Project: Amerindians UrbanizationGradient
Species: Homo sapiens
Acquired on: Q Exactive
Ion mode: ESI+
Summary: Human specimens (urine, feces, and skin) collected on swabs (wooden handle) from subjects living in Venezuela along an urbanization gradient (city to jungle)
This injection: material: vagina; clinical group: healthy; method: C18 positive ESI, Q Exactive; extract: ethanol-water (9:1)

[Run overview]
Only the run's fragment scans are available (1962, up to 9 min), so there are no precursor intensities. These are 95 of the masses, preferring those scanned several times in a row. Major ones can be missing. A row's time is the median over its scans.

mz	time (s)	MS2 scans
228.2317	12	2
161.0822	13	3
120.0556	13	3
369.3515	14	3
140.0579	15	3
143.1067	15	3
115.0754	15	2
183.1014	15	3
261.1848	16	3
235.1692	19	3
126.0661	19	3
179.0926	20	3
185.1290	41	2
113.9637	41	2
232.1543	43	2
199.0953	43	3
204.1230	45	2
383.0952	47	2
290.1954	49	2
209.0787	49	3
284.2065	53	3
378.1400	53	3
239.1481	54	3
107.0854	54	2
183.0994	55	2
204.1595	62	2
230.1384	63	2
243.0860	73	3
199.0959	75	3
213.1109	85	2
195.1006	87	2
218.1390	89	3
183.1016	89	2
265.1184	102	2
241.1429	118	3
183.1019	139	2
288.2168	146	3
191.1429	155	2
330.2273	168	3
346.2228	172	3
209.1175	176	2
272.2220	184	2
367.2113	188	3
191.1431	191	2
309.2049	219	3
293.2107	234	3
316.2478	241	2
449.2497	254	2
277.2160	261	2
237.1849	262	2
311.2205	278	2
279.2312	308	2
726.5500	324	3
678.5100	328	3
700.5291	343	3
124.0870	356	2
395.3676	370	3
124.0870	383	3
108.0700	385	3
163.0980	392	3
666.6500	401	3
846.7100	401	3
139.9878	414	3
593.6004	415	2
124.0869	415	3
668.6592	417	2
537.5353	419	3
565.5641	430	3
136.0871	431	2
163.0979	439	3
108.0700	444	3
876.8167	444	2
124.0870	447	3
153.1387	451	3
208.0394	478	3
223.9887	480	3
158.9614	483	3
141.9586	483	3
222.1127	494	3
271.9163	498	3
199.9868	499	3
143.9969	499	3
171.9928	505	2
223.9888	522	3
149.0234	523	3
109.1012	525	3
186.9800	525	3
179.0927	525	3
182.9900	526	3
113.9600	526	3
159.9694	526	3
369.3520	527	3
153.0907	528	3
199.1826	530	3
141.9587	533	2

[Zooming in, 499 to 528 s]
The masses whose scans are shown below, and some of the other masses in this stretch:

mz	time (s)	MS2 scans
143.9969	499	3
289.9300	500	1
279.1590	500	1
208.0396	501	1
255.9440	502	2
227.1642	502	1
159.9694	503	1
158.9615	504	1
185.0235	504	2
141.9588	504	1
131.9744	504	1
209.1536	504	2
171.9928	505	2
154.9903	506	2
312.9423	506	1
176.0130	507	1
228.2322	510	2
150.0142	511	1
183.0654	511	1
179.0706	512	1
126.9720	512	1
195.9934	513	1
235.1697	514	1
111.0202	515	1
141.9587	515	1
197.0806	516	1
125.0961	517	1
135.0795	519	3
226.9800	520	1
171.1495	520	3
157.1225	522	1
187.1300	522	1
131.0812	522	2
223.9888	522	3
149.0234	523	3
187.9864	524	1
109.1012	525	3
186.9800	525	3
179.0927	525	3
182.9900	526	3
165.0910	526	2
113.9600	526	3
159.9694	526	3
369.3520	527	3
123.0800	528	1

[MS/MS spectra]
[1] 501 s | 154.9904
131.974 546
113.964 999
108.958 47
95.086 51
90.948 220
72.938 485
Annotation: Likely inorganic or metal-containing ion.

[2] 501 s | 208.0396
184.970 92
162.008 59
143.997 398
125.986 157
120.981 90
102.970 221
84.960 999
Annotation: Probably not a sample metabolite as such: calcium adduct ion, CaC7H10N3O2+.

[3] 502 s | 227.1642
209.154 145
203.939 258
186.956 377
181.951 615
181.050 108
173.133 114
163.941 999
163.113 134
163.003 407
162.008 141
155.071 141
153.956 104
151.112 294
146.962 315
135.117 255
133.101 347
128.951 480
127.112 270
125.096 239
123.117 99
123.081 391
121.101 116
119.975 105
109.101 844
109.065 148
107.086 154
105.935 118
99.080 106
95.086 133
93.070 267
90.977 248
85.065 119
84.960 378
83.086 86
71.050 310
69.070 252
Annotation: Tentative composition C13H23O3+.
Peaks: 69.070 = C5H9+ | 71.050 = C4H7O+ | 83.086 = C6H11+ | 85.065 = C5H9O+ | 93.070 = C7H9+ | 95.086 = C7H11+ | 99.080 = C6H11O+ | 107.086 = C8H11+ | 109.065 = C7H9O+ | 109.101 = C8H13+ | 123.117 = C9H15+ | 127.112 = C8H15O+ | 133.101 = C10H13+ | 135.117 = C10H15+ (C3H8O3 lost) | 151.112 = C10H15O+ (C3H8O2 lost) | 155.071 = C8H11O3+ (C5H12 lost) | 163.113 = C11H15O+ | 173.133 = C13H17+ (3 H2O lost) | 209.154 = C13H21O2+ (H2O lost)

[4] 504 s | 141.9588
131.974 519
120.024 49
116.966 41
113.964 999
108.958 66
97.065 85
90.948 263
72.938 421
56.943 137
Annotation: Likely inorganic or metal-containing ion.

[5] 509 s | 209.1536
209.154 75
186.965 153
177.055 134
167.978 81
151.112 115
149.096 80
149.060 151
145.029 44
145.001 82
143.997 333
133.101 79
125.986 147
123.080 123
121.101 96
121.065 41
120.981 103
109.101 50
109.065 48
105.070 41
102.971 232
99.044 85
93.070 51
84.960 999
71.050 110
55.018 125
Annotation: The ion is C13H21O2+. A better scan would help confirm this. Some main peaks are unassigned, so the spectrum may be mixed.

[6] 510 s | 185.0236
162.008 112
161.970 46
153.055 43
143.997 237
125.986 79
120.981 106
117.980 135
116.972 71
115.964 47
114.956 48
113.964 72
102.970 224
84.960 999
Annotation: Likely inorganic or metal-containing ion.

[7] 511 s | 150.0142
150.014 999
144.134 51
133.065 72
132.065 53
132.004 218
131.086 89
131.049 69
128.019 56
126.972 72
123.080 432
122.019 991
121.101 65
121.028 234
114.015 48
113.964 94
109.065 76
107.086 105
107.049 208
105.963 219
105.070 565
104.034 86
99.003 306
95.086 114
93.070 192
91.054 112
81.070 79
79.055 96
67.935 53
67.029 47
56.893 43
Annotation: Mass differences fit H2O to 132.004, CO to 122.019. No formula scored well. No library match.

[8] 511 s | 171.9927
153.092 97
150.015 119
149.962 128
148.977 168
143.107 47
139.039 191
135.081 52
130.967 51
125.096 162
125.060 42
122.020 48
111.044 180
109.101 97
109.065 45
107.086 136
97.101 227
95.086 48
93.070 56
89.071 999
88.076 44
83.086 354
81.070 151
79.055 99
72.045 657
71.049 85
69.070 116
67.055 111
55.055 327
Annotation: Probably not a sample metabolite as such: iron adduct ion, FeC4H8N2O2+. A better scan would help confirm this.

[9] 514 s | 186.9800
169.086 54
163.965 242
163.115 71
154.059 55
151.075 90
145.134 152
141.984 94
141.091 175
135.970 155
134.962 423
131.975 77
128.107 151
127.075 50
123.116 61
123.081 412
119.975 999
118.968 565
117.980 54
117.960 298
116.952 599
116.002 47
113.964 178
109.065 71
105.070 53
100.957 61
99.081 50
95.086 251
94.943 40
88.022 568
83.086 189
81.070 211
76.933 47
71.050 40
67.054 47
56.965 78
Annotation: Likely inorganic or metal-containing ion.

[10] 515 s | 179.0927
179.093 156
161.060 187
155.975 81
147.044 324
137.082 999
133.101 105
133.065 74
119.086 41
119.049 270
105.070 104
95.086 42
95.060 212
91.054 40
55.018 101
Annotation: Likely formula C8H10N4O ([M+H]+, ion C8H11N4O+). A better scan would help confirm this.
Peaks: 55.018 = C3H3O+ | 95.060 = C5H7N2+ (C3H4N2O lost) | 137.082 = C6H9N4+ (C2H2O lost) | 179.093 = C8H11N4O+ precursor

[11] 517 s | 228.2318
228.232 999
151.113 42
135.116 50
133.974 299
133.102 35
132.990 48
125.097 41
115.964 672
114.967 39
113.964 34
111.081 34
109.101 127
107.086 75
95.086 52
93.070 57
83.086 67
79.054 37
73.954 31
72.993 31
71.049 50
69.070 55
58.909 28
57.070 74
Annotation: Tentative composition C14H30NO+. A better scan would help confirm this.

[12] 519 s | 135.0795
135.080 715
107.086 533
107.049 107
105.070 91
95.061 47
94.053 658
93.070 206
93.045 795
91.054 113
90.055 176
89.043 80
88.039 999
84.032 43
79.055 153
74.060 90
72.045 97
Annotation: Mass differences fit CO to 107.086, C2H4 to 107.049, C2H2O to 93.070. By mass alone: 107.086 C8H11+, 107.049 C7H7O+, 105.070 C8H9+, 93.070 C7H9+, 93.045 C5H5N2+, 91.054 C7H7+, 79.055 C6H7+. No formula scored well. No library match.

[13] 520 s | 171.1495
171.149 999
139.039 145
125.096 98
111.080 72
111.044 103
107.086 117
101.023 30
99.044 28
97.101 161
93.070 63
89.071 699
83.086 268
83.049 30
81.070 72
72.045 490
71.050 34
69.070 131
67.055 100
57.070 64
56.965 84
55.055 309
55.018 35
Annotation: [M+H]+ of C9H18N2O, probably 3-Cyclohexyl-1,1-dimethylurea, CN(C)C(=O)NC1CCCCC1. A better scan would help confirm this.
Candidates for C9H18N2O [M+H]+, with the chance of each: 71% 3-Cyclohexyl-1,1-dimethylurea, CN(C)C(=O)NC1CCCCC1 | 3% N,N,4,4,6-pentamethyl-5,6-dihydro-1,3-oxazin-2-amine, CC1CC(C)(C)N=C(N(C)C)O1 | 26% something else
Peaks: 55.018 = C3H3O+ | 55.055 = C4H7+ | 57.070 = C4H9+ | 67.055 = C5H7+ | 69.070 = C5H9+ | 71.050 = C4H7O+ | 72.045 = C3H6NO+ (C6H13N lost) | 81.070 = C6H9+ (C3H10N2O lost) | 83.049 = C5H7O+ (C4H12N2 lost) | 83.086 = C6H11+ (*C1CCCCC1) | 89.071 = C3H9N2O+ (C6H10 lost) | 93.070 = C7H9+ | 97.101 = C7H13+ (C2H6N2O lost) | 107.086 = C8H11+ | 111.080 = C7H11O+ (C2H8N2 lost) | 171.149 = C9H19N2O+ precursor

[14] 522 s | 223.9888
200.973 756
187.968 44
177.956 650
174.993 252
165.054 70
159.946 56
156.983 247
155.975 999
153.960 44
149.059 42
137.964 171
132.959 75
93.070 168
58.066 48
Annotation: Likely inorganic or metal-containing ion.

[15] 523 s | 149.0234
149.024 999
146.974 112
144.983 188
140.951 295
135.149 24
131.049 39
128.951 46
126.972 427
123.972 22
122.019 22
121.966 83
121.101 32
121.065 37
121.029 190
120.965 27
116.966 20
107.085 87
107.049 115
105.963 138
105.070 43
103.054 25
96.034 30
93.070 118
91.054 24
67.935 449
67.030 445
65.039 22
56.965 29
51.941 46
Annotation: Tentative composition C8H5O3+. A better scan would help confirm this. Some main peaks are unassigned, so the spectrum may be mixed.

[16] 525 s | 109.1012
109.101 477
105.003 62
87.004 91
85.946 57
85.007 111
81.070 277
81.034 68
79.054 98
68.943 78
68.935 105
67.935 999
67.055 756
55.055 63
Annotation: The ion is C8H13+.

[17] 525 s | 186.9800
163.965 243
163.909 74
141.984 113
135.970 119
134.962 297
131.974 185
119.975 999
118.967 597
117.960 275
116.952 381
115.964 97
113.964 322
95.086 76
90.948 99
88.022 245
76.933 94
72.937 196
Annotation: Likely inorganic or metal-containing ion.

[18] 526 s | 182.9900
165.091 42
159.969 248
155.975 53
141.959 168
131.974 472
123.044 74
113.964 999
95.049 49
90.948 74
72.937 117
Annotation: Likely inorganic or metal-containing ion.

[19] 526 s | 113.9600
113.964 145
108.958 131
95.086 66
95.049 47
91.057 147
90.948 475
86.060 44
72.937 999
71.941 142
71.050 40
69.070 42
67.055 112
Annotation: Likely inorganic or metal-containing ion. A better scan would help confirm this.

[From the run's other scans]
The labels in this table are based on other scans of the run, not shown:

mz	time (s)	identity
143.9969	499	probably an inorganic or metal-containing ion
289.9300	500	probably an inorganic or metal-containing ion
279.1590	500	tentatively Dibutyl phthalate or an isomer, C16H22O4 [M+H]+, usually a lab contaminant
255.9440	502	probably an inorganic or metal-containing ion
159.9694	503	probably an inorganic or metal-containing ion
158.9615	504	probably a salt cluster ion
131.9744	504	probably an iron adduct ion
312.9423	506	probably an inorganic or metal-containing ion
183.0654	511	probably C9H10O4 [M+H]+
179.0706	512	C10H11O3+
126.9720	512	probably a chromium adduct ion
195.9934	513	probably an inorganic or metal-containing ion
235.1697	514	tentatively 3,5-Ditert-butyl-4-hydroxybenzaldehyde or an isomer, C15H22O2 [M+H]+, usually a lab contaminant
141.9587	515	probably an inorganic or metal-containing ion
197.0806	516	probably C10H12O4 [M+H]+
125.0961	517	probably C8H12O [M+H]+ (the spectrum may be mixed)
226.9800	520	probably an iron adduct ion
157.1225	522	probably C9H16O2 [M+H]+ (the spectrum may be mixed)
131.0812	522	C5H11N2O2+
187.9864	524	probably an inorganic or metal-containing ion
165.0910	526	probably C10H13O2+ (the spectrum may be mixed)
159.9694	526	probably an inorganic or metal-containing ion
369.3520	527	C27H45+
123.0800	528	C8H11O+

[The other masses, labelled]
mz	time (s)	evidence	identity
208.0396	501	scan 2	probably a calcium adduct ion
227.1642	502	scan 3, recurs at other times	tentatively C13H23O3+ (perhaps background, or a peak's tail)
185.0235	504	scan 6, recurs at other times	probably an inorganic or metal-containing ion (perhaps background, or a peak's tail)
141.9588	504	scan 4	probably an inorganic or metal-containing ion
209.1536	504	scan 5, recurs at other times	probably C13H21O2+ (the spectrum may be mixed) (perhaps background, or a peak's tail)
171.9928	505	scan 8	probably an iron adduct ion
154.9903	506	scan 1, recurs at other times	probably an inorganic or metal-containing ion (perhaps background, or a peak's tail)
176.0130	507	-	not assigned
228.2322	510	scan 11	tentatively C14H30NO+
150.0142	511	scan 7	not assigned
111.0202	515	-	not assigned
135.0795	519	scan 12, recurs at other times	not assigned (perhaps background, or a peak's tail)
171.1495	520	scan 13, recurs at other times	likely 3-Cyclohexyl-1,1-dimethylurea, C9H18N2O [M+H]+ (perhaps background, or a peak's tail)
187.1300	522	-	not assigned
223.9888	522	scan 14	probably an inorganic or metal-containing ion
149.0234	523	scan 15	tentatively C8H5O3+ (the spectrum may be mixed)
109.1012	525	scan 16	probably C8H13+
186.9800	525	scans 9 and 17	probably an inorganic or metal-containing ion
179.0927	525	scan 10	probably C8H10N4O [M+H]+
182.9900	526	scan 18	probably an inorganic or metal-containing ion
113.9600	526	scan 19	probably an inorganic or metal-containing ion